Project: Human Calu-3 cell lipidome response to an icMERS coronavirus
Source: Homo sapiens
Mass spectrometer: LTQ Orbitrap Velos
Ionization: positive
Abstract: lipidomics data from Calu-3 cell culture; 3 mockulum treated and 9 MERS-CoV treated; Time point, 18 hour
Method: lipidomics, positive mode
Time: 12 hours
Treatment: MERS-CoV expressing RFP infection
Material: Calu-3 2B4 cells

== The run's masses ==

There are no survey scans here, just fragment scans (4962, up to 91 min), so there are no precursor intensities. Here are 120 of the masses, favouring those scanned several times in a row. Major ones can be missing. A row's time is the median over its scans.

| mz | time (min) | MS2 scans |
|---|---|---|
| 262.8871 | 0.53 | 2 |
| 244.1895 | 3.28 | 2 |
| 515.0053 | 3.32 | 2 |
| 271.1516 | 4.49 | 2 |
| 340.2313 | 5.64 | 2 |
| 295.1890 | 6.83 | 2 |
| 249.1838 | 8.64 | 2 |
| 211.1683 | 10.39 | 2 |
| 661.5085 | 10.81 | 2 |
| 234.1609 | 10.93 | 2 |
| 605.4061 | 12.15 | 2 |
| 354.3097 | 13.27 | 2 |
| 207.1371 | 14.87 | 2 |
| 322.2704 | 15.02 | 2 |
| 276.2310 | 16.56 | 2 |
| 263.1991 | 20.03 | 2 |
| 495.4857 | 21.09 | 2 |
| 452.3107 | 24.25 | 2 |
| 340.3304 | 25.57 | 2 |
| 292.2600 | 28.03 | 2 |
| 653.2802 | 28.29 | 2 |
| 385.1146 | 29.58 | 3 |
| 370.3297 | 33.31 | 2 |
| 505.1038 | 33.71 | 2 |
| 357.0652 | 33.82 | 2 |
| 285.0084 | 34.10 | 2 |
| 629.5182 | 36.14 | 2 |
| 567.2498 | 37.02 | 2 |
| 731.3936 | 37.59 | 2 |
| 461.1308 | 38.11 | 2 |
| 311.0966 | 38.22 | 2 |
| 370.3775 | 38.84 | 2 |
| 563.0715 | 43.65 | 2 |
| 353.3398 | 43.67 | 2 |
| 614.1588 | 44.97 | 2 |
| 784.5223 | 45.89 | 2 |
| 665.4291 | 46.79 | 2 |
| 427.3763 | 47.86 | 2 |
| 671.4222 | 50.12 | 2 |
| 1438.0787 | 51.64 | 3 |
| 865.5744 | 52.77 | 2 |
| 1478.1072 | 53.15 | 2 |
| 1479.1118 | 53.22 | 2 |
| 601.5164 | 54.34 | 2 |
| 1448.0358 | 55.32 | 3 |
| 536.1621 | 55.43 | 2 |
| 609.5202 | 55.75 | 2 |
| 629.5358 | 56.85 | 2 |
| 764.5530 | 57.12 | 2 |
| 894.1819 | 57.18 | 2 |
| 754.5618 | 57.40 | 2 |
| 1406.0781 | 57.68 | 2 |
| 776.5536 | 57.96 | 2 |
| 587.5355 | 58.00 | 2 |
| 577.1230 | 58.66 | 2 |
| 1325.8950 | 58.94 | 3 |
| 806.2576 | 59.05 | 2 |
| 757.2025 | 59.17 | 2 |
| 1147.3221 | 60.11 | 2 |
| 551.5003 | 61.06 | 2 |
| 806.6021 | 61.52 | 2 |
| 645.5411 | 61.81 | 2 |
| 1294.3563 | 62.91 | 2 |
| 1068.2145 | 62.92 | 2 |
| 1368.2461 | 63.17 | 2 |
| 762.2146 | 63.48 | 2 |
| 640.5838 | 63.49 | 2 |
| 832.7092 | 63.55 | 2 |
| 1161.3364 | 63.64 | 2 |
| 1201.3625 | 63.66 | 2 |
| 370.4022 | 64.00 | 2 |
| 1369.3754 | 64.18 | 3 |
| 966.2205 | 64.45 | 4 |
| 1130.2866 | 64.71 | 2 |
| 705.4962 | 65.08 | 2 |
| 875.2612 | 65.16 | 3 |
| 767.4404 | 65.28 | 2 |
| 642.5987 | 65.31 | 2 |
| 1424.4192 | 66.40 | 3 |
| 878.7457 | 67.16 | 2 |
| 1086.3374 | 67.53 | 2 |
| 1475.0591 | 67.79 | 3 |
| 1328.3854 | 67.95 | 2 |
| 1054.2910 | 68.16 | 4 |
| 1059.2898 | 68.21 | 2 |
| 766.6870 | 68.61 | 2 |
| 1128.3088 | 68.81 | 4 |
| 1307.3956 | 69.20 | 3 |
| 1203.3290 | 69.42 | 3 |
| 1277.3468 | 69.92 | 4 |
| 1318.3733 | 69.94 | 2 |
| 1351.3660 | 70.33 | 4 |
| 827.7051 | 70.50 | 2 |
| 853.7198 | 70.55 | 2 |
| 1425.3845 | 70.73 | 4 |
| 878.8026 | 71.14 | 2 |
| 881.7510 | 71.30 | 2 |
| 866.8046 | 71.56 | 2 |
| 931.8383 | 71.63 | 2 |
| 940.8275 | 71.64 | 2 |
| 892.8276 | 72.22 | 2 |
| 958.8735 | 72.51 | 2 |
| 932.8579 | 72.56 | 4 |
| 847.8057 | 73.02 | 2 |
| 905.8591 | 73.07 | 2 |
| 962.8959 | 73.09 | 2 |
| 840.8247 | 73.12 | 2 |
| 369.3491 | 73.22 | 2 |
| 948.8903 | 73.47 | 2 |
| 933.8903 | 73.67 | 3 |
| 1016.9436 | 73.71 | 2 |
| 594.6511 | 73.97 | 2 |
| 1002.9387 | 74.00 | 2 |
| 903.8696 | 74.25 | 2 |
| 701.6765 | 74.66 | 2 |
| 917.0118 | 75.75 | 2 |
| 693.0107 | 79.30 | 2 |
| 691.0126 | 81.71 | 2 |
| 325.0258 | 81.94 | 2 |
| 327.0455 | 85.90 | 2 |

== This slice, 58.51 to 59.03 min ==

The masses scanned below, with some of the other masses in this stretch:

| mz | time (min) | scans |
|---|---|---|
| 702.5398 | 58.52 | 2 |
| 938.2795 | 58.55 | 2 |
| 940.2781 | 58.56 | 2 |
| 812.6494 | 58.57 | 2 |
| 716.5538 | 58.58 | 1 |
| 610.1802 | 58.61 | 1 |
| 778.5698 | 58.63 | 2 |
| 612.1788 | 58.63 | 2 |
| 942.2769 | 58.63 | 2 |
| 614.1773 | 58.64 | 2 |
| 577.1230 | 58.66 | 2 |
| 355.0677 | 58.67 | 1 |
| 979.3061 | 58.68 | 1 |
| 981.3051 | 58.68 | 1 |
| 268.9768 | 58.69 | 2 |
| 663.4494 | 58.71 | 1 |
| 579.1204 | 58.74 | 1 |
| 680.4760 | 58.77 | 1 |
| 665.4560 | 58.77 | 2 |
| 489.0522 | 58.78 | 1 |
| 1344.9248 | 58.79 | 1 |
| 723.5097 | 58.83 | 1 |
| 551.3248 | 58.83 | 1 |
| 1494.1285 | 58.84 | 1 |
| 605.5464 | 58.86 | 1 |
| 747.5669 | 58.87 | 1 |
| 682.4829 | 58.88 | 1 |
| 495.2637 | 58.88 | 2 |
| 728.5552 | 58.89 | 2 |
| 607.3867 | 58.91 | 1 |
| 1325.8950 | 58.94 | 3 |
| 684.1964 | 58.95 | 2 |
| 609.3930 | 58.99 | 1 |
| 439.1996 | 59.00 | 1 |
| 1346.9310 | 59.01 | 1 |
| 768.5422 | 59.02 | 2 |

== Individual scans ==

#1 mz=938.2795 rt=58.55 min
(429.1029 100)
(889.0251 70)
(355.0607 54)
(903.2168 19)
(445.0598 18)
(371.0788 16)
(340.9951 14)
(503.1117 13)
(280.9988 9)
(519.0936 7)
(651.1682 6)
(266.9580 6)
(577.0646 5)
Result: Reads as siloxane background ion. A better scan would help confirm this. Estimated probability 0.93.

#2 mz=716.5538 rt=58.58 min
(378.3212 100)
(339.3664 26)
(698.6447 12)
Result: Best ion formula, uncertain: C40H79NO7P+. A better scan would help confirm this.

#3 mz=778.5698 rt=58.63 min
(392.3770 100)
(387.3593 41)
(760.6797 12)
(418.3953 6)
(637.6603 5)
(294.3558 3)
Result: The ion is C45H81NO7P+. A better scan would help confirm this. Much of the strong signal is not assigned to this ion.

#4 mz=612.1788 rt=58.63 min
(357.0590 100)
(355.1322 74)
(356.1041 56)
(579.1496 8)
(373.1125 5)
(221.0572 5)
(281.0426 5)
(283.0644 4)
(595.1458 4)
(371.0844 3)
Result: Reads as siloxane background ion. A better scan would help confirm this. Estimated probability 0.93.

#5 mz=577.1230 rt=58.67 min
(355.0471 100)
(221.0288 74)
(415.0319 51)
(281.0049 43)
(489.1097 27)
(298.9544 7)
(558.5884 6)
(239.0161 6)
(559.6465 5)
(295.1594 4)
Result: Reads as siloxane background ion. A better scan would help confirm this. Estimated probability 0.93.

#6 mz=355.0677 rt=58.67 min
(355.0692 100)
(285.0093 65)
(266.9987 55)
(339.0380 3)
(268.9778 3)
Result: Reads as siloxane background ion. Estimated probability 0.95.

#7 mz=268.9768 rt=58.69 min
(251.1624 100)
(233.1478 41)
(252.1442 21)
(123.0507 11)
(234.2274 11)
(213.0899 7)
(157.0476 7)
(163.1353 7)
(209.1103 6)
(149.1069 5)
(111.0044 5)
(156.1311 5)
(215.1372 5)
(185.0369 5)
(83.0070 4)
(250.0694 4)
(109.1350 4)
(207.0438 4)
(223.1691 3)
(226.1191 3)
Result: Reads as inorganic or metal-containing ion. A better scan would help confirm this. Estimated probability 0.78.

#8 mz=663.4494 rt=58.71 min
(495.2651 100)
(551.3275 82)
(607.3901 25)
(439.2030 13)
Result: [M+H]+ of C42H63O4P; probably Tris(2,4-di-tert-butylphenyl)phosphate, CC(C)(C)c1ccc(OP(=O)(Oc2ccc(C(C)(C)C)cc2C(C)(C)C)Oc2ccc(C(C)(C)C)cc2C(C)(C)C)c(C(C)(C)C)c1 or a near isomer. Estimated probability 0.75. Likely class: Organic phosphoric acids and derivatives.
Structure candidates for C42H63O4P [M+H]+, most likely first:
- Tris(2,4-di-tert-butylphenyl)phosphate, CC(C)(C)c1ccc(OP(=O)(Oc2ccc(C(C)(C)C)cc2C(C)(C)C)Oc2ccc(C(C)(C)C)cc2C(C)(C)C)c(C(C)(C)C)c1, p=0.40
- tris(3,5-ditert-butylphenyl) phosphate, CC(C)(C)c1cc(OP(=O)(Oc2cc(C(C)(C)C)cc(C(C)(C)C)c2)Oc2cc(C(C)(C)C)cc(C(C)(C)C)c2)cc(C(C)(C)C)c1, p=0.04
- none of these, p=0.56
Peak assignments:
- m/z 439.2030 C26H32O4P+
- m/z 495.2651 C30H40O4P+
- m/z 551.3275 C34H48O4P+
- m/z 607.3901 C38H56O4P+

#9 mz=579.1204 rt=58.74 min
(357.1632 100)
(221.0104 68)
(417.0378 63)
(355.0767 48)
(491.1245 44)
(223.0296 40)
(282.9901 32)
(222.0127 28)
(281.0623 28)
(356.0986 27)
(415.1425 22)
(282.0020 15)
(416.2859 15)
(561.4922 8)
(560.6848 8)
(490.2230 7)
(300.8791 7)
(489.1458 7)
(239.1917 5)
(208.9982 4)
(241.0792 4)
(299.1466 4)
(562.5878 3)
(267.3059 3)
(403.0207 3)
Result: Reads as siloxane background ion. A better scan would help confirm this. Estimated probability 0.93.

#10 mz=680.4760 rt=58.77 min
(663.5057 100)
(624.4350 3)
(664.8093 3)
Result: Best ion formula, uncertain: C42H67NO4P+. This ion alone may not settle the call. Much of the strong signal is not assigned to this ion.

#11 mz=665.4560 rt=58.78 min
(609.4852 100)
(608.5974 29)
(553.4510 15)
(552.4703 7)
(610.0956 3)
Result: Best ion formula, uncertain: C42H64O4P+. What was isolated is the M+2 isotope of that ion.

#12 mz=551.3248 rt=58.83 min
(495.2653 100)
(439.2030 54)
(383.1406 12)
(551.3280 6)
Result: [M+H]+ of C34H47O4P; best candidate, uncertain: bis(2,4-ditert-butylphenyl) phenyl phosphate, CC(C)(C)c1ccc(OP(=O)(Oc2ccccc2)Oc2ccc(C(C)(C)C)cc2C(C)(C)C)c(C(C)(C)C)c1. Estimated probability 0.54. Likely class: Organic phosphoric acids and derivatives.
Structure candidates for C34H47O4P [M+H]+, most likely first:
- bis(2,4-ditert-butylphenyl) phenyl phosphate, CC(C)(C)c1ccc(OP(=O)(Oc2ccccc2)Oc2ccc(C(C)(C)C)cc2C(C)(C)C)c(C(C)(C)C)c1, p=0.54
- none of these, p=0.46
Peak assignments:
- m/z 383.1406 C22H24O4P+
- m/z 439.2030 C26H32O4P+
- m/z 495.2653 C30H40O4P+
- m/z 551.3280 C34H48O4P+ (precursor)

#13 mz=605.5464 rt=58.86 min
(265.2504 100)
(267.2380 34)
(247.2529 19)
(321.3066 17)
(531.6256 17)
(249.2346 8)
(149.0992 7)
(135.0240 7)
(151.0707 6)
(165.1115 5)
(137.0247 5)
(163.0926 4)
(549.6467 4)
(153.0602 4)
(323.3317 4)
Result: Best ion formula, uncertain: C39H73O4+. A better scan would help confirm this.

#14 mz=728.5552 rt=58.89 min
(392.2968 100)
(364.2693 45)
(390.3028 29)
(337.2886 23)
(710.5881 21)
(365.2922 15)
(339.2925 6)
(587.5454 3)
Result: The ion is C41H79NO7P+.

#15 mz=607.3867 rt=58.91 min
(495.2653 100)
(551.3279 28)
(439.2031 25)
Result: C38H56O4P+; most likely C38H55O4P as [M+H]+. No structure assigned. Estimated probability 0.88. Likely class: Organic phosphoric acids and derivatives.
Structure candidates for C38H55O4P [M+H]+, most likely first:
- CC(C)(C)c1ccc(OP(=O)(Oc2ccc(C(C)(C)C)cc2C(C)(C)C)Oc2ccc(C(C)(C)C)cc2C(C)(C)C)cc1 (in silico), p=0.16
- (2-tert-butylphenyl) bis(2,4-ditert-butylphenyl) phosphate, CC(C)(C)c1ccc(OP(=O)(Oc2ccccc2C(C)(C)C)Oc2ccc(C(C)(C)C)cc2C(C)(C)C)c(C(C)(C)C)c1, p=0.04
- none of these, p=0.80
Peak assignments:
- m/z 439.2031 C26H32O4P+
- m/z 495.2653 C30H40O4P+
- m/z 551.3279 C34H48O4P+

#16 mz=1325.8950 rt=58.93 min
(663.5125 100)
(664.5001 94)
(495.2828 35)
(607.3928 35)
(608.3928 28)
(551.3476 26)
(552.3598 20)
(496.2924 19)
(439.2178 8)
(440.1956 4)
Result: Best ion formula, uncertain: C84H127O8P2+. This ion alone may not settle the call. Much of the strong signal is not assigned to this ion.

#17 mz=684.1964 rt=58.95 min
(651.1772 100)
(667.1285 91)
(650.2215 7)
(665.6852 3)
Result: Reads as siloxane background ion. A better scan would help confirm this. Estimated probability 0.93.

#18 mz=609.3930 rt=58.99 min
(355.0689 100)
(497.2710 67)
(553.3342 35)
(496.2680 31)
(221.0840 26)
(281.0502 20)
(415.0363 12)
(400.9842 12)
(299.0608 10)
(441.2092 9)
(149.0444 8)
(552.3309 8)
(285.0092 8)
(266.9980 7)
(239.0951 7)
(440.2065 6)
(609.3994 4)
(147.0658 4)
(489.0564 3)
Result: Precursor loses C4H8 to 553.3342. By mass alone: 149.0444 C5H9O5+. Formula: undetermined. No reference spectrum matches.

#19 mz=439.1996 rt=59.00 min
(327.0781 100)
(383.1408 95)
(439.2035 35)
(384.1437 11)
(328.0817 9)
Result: C26H32O4P+; most likely C26H31O4P as [M+H]+. No structure assigned. Estimated probability 0.78.
Peak assignments:
- m/z 327.0781 C18H16O4P+
- m/z 383.1408 C22H24O4P+
- m/z 439.2035 C26H32O4P+ (precursor)

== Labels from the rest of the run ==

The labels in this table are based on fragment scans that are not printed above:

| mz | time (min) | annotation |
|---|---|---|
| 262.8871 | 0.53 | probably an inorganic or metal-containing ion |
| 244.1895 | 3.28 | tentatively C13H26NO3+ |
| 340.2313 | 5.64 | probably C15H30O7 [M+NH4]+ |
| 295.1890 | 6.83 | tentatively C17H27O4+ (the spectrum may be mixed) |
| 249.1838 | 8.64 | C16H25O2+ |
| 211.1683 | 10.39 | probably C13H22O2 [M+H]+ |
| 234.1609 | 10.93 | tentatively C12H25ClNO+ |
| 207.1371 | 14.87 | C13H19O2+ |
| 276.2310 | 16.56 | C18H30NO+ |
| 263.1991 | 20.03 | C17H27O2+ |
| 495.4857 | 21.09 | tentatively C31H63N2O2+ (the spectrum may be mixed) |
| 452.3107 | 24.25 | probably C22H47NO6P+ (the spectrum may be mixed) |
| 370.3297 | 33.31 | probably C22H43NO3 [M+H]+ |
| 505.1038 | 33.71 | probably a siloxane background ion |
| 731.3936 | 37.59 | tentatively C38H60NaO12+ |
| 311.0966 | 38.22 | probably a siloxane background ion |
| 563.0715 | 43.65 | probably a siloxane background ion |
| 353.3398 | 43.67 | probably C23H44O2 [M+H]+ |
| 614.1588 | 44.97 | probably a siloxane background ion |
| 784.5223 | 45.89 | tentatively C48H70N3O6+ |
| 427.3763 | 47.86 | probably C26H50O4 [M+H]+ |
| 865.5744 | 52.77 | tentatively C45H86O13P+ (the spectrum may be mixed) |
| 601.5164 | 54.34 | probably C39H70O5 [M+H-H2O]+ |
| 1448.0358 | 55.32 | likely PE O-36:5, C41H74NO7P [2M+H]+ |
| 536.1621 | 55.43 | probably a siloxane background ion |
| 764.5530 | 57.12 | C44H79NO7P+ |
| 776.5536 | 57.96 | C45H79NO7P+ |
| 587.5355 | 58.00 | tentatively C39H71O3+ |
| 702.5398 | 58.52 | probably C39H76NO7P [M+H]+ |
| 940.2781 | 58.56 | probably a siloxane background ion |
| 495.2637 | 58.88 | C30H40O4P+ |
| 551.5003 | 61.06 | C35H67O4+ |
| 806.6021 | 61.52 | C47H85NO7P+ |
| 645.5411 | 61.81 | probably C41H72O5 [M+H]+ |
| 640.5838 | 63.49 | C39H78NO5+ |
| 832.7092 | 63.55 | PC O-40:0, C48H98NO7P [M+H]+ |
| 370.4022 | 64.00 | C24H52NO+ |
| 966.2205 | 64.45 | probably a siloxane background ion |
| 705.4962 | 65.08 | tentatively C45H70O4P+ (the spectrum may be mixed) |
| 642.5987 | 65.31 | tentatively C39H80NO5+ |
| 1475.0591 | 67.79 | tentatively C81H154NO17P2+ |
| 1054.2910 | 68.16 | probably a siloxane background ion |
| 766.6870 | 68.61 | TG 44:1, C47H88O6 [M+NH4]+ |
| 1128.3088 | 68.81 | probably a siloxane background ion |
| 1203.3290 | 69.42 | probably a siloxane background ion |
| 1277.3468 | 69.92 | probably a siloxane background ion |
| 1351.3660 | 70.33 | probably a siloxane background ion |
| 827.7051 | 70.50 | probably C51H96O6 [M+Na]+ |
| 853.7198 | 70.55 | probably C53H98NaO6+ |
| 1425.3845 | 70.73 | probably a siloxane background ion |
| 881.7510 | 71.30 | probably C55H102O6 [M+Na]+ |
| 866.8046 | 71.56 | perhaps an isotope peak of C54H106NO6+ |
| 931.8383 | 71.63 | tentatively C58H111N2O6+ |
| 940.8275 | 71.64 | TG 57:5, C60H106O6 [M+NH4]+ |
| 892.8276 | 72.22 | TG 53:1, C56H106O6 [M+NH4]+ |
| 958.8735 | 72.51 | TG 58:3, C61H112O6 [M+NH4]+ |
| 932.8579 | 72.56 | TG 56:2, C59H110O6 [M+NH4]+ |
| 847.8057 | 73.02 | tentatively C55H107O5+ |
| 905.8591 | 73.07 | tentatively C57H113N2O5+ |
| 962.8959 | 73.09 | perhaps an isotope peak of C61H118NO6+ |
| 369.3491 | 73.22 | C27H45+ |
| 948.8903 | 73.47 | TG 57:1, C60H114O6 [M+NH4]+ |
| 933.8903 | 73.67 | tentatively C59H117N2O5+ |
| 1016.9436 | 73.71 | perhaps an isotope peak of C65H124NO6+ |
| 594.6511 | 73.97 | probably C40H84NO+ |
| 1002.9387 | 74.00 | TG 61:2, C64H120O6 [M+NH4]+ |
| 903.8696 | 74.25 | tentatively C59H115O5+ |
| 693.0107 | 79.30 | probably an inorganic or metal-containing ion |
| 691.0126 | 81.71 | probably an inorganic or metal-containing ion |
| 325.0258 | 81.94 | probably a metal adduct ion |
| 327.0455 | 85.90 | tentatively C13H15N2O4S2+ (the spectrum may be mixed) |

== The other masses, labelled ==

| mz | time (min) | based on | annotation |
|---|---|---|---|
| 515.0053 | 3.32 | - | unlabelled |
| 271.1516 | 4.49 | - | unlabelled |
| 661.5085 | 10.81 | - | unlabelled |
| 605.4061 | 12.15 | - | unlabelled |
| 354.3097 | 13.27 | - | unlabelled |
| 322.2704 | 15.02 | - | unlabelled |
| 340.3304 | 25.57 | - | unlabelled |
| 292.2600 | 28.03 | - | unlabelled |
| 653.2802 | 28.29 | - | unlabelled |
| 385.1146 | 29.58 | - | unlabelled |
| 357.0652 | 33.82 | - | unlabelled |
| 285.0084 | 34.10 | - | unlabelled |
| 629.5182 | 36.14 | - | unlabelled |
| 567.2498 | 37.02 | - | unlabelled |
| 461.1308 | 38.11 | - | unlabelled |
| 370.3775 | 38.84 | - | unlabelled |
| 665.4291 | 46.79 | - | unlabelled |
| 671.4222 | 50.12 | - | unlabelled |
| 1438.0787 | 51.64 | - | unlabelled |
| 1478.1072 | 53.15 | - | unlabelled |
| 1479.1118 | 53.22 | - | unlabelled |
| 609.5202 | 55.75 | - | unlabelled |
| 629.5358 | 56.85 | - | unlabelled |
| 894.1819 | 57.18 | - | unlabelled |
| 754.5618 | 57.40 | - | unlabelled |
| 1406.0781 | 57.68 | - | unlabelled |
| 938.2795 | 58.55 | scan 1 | probably a siloxane background ion |
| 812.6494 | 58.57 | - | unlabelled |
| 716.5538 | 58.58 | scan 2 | tentatively C40H79NO7P+ |
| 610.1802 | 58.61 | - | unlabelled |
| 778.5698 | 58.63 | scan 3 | probably C45H81NO7P+ (the spectrum may be mixed) |
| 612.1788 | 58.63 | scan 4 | probably a siloxane background ion |
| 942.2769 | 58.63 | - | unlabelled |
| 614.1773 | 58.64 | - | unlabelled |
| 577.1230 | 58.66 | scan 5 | probably a siloxane background ion |
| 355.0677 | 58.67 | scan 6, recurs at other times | probably a siloxane background ion (perhaps background, or a peak's tail) |
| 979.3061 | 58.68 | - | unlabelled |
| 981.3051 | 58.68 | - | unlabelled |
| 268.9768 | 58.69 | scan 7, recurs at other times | probably an inorganic or metal-containing ion (perhaps background, or a peak's tail) |
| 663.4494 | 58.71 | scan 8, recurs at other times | likely Tris(2,4-di-tert-butylphenyl)phosphate or an isomer, C42H63O4P [M+H]+, usually a lab contaminant (perhaps background, or a peak's tail) |
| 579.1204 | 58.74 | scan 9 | probably a siloxane background ion |
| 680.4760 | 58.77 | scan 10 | tentatively C42H67NO4P+ (the spectrum may be mixed) |
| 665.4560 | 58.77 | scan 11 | perhaps an isotope peak of C42H64O4P+ |
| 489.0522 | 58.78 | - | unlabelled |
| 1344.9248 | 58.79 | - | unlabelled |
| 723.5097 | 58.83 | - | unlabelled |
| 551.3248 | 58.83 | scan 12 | tentatively bis(2,4-ditert-butylphenyl) phenyl phosphate, C34H47O4P [M+H]+, usually a lab contaminant |
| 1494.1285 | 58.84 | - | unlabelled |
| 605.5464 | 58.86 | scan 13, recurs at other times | tentatively C39H73O4+ (perhaps background, or a peak's tail) |
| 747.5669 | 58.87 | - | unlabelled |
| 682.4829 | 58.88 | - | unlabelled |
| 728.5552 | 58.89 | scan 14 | probably C41H79NO7P+ |
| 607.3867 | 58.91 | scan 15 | probably C38H55O4P [M+H]+ |
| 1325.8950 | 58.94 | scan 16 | tentatively C84H127O8P2+ (the spectrum may be mixed) |
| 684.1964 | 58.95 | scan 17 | probably a siloxane background ion |
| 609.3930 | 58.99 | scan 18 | unlabelled |
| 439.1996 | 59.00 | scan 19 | probably C26H31O4P [M+H]+ |
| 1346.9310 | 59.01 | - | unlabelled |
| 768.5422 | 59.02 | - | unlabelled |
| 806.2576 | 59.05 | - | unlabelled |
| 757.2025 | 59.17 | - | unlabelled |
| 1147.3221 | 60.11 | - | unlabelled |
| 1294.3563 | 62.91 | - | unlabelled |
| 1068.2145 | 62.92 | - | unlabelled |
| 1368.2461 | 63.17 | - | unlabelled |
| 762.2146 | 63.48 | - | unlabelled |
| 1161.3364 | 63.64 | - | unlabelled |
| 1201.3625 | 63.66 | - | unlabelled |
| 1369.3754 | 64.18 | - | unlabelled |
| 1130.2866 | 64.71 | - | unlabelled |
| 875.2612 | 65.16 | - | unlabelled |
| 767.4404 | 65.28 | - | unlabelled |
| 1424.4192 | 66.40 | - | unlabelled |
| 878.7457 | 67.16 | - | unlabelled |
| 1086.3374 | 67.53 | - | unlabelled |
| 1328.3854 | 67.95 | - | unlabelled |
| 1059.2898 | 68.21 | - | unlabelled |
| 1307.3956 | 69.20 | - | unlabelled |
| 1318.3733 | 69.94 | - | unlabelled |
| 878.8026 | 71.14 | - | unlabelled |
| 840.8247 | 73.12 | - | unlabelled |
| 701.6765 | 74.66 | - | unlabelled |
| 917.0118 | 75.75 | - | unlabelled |